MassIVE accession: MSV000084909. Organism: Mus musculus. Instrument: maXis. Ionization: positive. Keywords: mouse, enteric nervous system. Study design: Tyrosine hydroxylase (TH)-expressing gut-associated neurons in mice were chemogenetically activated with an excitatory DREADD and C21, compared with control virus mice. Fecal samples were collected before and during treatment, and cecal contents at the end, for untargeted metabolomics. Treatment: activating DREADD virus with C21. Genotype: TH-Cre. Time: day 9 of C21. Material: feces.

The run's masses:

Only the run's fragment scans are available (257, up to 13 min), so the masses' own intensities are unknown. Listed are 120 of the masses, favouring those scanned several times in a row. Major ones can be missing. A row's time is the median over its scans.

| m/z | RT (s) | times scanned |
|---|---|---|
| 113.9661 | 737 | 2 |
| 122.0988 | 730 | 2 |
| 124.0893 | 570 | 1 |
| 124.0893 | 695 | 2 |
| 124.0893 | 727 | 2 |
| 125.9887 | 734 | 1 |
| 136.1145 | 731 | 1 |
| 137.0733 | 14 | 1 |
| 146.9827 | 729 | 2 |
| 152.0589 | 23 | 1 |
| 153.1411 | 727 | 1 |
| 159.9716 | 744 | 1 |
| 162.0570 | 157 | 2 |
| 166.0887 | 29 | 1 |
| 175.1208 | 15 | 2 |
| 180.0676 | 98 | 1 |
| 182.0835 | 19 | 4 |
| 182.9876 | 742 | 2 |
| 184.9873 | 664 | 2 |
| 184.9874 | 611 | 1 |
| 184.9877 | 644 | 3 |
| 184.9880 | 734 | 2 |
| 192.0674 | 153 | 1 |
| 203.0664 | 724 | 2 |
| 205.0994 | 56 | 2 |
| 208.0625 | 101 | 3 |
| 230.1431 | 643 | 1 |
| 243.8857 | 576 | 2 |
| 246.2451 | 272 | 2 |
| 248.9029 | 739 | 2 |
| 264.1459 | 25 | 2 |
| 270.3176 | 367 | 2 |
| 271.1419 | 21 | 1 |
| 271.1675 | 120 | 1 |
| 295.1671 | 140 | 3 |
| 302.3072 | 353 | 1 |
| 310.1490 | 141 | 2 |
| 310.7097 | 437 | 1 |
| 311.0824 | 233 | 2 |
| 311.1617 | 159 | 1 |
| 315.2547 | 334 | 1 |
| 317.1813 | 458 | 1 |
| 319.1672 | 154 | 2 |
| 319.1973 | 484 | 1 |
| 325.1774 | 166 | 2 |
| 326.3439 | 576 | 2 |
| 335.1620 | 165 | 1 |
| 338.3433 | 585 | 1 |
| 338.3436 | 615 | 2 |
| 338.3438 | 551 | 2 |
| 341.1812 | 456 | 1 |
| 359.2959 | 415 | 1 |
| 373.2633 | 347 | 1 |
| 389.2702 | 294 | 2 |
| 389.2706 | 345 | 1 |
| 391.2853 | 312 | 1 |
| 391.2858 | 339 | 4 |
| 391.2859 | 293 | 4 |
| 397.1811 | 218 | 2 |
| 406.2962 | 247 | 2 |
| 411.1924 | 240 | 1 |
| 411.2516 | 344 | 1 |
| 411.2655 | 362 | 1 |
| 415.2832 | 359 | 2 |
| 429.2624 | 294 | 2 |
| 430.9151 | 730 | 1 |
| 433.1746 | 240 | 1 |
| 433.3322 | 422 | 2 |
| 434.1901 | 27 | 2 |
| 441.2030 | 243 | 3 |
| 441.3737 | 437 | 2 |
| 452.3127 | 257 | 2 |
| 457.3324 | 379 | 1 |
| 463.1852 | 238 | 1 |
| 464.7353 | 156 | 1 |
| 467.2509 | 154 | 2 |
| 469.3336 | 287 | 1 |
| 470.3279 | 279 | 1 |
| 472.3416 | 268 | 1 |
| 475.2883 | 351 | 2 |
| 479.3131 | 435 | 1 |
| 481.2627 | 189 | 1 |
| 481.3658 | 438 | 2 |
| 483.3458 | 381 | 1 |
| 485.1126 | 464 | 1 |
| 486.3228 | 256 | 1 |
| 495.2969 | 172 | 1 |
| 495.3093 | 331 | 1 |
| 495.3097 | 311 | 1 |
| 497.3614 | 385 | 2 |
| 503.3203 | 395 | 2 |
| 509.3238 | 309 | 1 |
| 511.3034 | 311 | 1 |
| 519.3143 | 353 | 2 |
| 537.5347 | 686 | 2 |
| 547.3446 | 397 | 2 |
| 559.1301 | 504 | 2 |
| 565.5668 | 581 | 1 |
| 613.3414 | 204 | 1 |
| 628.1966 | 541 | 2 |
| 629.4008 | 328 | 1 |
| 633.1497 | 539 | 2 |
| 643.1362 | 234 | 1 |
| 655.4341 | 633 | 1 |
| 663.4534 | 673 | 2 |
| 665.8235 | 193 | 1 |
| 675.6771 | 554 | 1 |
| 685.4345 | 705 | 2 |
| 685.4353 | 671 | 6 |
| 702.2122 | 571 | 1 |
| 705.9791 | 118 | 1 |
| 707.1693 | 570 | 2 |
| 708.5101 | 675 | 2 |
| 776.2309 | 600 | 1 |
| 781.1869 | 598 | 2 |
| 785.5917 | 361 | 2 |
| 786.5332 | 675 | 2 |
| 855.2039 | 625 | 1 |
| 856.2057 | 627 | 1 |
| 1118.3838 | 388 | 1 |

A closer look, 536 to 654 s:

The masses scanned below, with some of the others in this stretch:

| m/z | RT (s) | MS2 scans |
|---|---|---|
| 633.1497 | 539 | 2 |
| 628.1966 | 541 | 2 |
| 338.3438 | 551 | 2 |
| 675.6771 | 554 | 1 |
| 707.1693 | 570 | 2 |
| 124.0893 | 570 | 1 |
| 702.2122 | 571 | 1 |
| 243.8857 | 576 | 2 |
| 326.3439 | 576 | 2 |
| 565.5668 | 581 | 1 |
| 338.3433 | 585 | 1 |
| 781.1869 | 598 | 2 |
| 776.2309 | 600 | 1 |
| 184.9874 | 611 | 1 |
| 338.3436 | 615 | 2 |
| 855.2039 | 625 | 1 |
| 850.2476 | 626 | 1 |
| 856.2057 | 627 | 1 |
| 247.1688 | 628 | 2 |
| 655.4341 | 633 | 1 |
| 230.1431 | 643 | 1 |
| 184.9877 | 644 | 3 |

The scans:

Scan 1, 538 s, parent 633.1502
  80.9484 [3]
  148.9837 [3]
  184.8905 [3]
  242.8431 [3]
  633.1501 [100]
Tentative composition C27H30NaO16+. This scan alone may not settle the call.

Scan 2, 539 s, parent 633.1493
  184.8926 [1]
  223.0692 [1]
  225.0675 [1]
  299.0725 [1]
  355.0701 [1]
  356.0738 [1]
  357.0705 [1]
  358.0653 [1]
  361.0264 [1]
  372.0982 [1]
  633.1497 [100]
Tentative composition C27H30NaO16+. This scan alone may not settle the call. Estimated probability 0.73.

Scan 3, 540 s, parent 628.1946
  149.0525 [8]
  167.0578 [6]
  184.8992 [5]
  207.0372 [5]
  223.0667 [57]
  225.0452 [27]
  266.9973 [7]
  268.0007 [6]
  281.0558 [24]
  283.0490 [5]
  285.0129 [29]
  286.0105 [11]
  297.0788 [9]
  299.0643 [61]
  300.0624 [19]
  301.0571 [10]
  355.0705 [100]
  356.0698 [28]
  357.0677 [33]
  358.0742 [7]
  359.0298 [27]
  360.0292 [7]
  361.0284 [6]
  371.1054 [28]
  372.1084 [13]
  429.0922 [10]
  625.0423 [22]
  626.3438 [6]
Reads as siloxane background ion. Estimated probability 0.95.

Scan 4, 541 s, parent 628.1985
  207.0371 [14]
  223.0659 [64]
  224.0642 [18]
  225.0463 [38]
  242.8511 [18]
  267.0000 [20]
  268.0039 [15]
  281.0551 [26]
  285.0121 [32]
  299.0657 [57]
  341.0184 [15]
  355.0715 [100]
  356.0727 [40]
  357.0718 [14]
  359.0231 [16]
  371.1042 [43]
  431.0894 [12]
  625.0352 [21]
Reads as siloxane background ion. Estimated probability 0.95.

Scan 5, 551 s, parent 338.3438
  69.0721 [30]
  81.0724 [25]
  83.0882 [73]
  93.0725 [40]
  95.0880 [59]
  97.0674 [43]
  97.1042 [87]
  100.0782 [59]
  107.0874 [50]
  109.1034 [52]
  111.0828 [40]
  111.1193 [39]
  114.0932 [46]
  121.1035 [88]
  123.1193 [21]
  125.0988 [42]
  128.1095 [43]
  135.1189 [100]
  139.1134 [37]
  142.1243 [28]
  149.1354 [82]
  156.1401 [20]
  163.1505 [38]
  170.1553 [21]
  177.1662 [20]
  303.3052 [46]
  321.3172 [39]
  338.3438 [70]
A weak lead: FA 22:1 amide, C22H43NO, [M+H]+. Estimated probability 0.50.
Fragment ions: 338.3438 C22H44NO+ (precursor); 321.3172 C22H41O+ (loss of NH3); 303.3052 C22H39+ (loss of H2O + NH3); 177.1662 C13H21+; 170.1553 C10H20NO+; 163.1505 C12H19+; 156.1401 C9H18NO+; 149.1354 C11H17+; 142.1243 C8H16NO+; 139.1134 C9H15O+; 135.1189 C10H15+; 128.1095 C7H14NO+; 125.0988 C8H13O+; 123.1193 C9H15+; 121.1035 C9H13+; 114.0932 C6H12NO+; 111.1193 C8H15+; 111.0828 C7H11O+; 109.1034 C8H13+; 107.0874 C8H11+; 100.0782 C5H10NO+

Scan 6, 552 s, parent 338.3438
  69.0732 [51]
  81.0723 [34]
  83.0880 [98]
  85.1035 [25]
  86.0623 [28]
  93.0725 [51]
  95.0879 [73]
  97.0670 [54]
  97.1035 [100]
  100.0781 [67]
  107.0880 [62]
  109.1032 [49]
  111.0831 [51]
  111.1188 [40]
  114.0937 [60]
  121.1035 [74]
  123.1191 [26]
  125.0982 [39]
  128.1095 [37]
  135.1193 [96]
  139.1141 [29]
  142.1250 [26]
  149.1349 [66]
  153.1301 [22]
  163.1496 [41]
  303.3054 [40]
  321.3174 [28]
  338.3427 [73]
A weak lead: FA 22:1 amide, C22H43NO, [M+H]+. Estimated probability 0.50.
Fragment ions: 338.3427 C22H44NO+ (precursor); 321.3174 C22H41O+ (loss of NH3); 303.3054 C22H39+ (loss of H2O + NH3); 163.1496 C12H19+; 153.1301 C10H17O+; 149.1349 C11H17+; 142.1250 C8H16NO+; 139.1141 C9H15O+; 135.1193 C10H15+; 128.1095 C7H14NO+; 125.0982 C8H13O+; 123.1191 C9H15+; 121.1035 C9H13+; 114.0937 C6H12NO+; 111.1188 C8H15+; 109.1032 C8H13+; 107.0880 C8H11+; 100.0781 C5H10NO+; 97.1035 C7H13+; 97.0670 C6H9O+; 95.0879 C7H11+; 86.0623 C4H8NO+; 85.1035 C6H13+

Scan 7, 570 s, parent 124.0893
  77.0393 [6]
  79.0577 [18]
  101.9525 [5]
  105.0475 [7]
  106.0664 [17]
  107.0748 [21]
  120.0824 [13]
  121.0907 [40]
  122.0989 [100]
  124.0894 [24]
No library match. No confident formula. Small ions: 77.0393 C6H5+.

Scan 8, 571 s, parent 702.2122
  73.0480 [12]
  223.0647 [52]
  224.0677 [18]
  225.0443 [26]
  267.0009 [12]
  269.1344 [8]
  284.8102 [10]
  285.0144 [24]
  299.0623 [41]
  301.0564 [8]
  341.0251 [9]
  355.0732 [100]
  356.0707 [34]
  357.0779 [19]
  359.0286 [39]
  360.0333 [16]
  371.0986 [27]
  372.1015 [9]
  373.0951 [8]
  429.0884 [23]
Reads as siloxane background ion. Estimated probability 0.95.

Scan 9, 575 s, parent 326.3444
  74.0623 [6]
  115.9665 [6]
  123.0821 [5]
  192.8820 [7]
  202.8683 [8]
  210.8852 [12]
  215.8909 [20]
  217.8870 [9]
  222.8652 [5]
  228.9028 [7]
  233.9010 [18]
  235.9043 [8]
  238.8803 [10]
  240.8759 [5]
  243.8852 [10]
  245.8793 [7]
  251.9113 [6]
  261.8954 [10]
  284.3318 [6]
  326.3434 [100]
Tentative composition C21H44NO+. This scan alone may not settle the call.

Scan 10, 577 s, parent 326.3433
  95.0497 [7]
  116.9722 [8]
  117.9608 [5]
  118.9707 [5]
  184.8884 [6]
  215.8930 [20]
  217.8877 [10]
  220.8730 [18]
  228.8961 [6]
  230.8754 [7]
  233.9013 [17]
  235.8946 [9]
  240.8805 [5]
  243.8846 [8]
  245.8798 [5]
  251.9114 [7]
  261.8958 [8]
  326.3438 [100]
Composition C21H44NO+; not identified further. This scan alone may not settle the call.

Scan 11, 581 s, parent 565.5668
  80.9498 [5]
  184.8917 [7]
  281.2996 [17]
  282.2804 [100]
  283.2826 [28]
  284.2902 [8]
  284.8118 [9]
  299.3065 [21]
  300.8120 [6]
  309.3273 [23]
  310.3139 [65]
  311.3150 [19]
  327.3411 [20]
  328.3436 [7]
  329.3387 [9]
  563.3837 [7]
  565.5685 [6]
[M+H]+ of C36H72N2O2; probably N-[2-(hexadecanoylamino)ethyl]octadecanamide, CCCCCCCCCCCCCCCCCC(=O)NCCNC(=O)CCCCCCCCCCCCCCC or a near isomer. Estimated probability 0.72.
Fragment ions: 565.5685 C36H73N2O2+ (precursor); 327.3411 C20H43N2O+; 310.3139 C20H40NO+; 309.3273 C20H41N2+; 299.3065 C18H39N2O+; 282.2804 C18H36NO+; 281.2996 C18H37N2+

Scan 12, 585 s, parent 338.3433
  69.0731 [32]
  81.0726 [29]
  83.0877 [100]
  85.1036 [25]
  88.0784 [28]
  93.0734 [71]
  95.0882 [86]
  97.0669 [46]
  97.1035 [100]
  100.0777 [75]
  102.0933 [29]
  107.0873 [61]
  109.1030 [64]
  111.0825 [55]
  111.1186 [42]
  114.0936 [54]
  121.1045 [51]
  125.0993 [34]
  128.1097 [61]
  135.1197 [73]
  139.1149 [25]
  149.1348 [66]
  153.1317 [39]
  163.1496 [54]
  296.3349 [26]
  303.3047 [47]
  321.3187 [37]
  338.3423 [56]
C22H44NO+; most likely C22H43NO as [M+H]+. No structure assigned. Estimated probability 0.95.
Fragment ions: 338.3423 C22H44NO+ (precursor); 321.3187 C22H41O+ (loss of NH3); 296.3349 C20H42N+ (loss of C2H2O); 163.1496 C12H19+; 149.1348 C11H17+; 135.1197 C10H15+; 128.1097 C7H14NO+; 114.0936 C6H12NO+; 111.1186 C8H15+; 111.0825 C7H11O+; 109.1030 C8H13+; 107.0873 C8H11+; 102.0933 C5H12NO+; 100.0777 C5H10NO+; 97.1035 C7H13+; 97.0669 C6H9O+; 83.0877 C6H11+

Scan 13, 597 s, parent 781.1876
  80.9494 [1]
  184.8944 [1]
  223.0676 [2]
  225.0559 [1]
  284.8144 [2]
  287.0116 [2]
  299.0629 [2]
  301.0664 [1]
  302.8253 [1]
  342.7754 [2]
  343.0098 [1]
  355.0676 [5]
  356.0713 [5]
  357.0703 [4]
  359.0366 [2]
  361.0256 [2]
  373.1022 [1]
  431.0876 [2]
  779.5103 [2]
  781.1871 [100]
Reads as siloxane background ion. This scan alone may not settle the call. Estimated probability 0.93.

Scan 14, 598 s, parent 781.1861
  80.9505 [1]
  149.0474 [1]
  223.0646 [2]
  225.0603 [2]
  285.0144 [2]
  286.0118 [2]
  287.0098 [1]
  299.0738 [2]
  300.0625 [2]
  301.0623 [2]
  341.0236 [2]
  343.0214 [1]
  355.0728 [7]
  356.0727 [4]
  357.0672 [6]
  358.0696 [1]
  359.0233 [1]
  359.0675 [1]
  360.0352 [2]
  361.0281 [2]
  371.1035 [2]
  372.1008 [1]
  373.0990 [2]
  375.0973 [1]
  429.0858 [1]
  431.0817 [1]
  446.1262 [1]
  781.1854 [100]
Reads as siloxane background ion. This scan alone may not settle the call. Estimated probability 0.93.

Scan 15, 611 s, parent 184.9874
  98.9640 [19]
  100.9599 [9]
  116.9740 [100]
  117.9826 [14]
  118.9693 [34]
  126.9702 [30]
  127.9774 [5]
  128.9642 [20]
Reads as inorganic or metal-containing ion. Estimated probability 0.80.

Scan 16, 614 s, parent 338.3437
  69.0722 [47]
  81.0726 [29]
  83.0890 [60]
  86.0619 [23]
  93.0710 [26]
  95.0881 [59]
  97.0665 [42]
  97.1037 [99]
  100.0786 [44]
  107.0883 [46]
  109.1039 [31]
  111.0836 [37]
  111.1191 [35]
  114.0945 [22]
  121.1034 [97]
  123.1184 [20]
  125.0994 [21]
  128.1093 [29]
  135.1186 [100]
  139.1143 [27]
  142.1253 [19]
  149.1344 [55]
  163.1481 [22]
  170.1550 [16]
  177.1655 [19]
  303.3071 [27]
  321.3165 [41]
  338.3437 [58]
A weak lead: FA 22:1 amide, C22H43NO, [M+H]+. Estimated probability 0.50.
Fragment ions: 338.3437 C22H44NO+ (precursor); 321.3165 C22H41O+ (loss of NH3); 303.3071 C22H39+ (loss of H2O + NH3); 177.1655 C13H21+; 170.1550 C10H20NO+; 149.1344 C11H17+; 142.1253 C8H16NO+; 139.1143 C9H15O+; 135.1186 C10H15+; 128.1093 C7H14NO+; 123.1184 C9H15+; 121.1034 C9H13+; 111.1191 C8H15+; 97.1037 C7H13+; 97.0665 C6H9O+; 93.0710 C7H9+; 86.0619 C4H8NO+

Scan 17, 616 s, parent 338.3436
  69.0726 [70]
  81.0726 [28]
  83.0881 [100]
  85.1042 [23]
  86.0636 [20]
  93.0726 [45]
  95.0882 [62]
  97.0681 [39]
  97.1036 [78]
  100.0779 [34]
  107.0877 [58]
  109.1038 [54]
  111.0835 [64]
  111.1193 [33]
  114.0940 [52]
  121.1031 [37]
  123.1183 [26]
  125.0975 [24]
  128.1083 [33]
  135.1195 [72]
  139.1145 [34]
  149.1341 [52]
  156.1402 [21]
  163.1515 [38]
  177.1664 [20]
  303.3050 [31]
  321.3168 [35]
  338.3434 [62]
Composition C22H44NO+; not identified further. This scan alone may not settle the call.

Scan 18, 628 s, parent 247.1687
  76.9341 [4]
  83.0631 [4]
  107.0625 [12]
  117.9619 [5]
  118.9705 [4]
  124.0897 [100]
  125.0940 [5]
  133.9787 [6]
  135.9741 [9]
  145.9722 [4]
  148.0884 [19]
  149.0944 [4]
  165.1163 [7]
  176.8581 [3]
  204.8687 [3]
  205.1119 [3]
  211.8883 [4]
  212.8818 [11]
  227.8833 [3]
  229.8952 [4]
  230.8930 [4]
Tentative composition C12H19N6+. This scan alone may not settle the call. Estimated probability 0.77.
Fragment ions: 165.1163 C8H13N4+ (loss of C4H6N2); 148.0884 C8H10N3+ (loss of C4H9N3); 124.0897 C6H10N3+; 107.0625 C6H7N2+

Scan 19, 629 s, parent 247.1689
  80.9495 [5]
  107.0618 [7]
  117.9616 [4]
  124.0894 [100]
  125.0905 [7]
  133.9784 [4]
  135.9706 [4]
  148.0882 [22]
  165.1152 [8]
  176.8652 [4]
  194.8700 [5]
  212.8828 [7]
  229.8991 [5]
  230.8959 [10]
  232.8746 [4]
Tentative composition C12H19N6+. This scan alone may not settle the call. Estimated probability 0.73.
Fragment ions: 165.1152 C8H13N4+ (loss of C4H6N2); 148.0882 C8H10N3+ (loss of C4H9N3); 124.0894 C6H10N3+; 107.0618 C6H7N2+

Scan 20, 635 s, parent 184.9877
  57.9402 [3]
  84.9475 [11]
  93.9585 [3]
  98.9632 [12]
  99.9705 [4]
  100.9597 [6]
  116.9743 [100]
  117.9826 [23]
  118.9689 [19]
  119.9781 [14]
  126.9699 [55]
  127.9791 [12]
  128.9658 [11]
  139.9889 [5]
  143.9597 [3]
Reads as inorganic or metal-containing ion. Estimated probability 0.80.

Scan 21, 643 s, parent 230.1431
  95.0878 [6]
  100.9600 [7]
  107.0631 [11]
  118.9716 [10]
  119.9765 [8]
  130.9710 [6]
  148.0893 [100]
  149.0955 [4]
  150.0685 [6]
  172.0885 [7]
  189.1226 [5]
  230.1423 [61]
Tentative composition C12H16N5+. Estimated probability 0.59.
Fragment ions: 230.1423 C12H16N5+ (precursor); 172.0885 C10H10N3+ (loss of C2H6N2); 148.0893 C8H10N3+ (loss of C4H6N2); 95.0878 C7H11+

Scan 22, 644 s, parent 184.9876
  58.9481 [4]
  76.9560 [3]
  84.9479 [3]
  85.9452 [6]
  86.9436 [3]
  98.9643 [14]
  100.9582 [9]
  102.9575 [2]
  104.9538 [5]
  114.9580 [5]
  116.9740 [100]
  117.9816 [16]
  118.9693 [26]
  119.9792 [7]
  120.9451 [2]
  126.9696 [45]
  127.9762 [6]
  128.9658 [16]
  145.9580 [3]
Reads as inorganic or metal-containing ion. Estimated probability 0.80.

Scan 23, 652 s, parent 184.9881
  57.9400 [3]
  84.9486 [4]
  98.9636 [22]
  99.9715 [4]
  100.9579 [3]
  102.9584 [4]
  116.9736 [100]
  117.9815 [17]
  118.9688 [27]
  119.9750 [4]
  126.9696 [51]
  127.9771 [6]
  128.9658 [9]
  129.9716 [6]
Reads as inorganic or metal-containing ion. Estimated probability 0.80.

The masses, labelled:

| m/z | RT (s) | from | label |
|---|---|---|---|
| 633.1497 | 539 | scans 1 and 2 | tentatively C27H30NaO16+ |
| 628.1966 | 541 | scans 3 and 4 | probably a siloxane background ion |
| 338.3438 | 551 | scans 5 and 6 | tentatively FA 22:1 amide, C22H43NO [M+H]+, usually a lab contaminant |
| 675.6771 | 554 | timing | probably [2M+H]+ of the molecule that gives 338.3438 (tentatively FA 22:1 amide), usually a lab contaminant |
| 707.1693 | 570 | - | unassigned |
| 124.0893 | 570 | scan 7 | unassigned |
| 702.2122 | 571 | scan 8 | probably a siloxane background ion |
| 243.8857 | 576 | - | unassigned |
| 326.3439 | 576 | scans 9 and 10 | tentatively C21H44NO+ |
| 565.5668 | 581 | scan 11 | likely N-[2-(hexadecanoylamino)ethyl]octadecanamide or an isomer, C36H72N2O2 [M+H]+, usually a lab contaminant |
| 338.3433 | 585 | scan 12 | probably C22H43NO [M+H]+ |
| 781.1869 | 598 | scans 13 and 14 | probably a siloxane background ion |
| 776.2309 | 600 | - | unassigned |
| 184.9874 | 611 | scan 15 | probably an inorganic or metal-containing ion |
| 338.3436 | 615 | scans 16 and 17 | tentatively FA 22:1 amide, C22H43NO [M+H]+, usually a lab contaminant |
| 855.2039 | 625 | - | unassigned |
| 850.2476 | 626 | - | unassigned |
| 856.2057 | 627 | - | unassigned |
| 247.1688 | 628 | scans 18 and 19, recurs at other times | tentatively C12H19N6+ (perhaps background, or a peak's tail) |
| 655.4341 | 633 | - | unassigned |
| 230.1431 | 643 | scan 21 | tentatively C12H16N5+ |
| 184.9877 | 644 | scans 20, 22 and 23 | probably an inorganic or metal-containing ion |

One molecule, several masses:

- At 551 s, 2 masses probably come from one molecule, tentatively FA 22:1 amide (C22H43NO), usually a lab contaminant: 338.3438 [M+H]+ and 675.6771 [2M+H]+.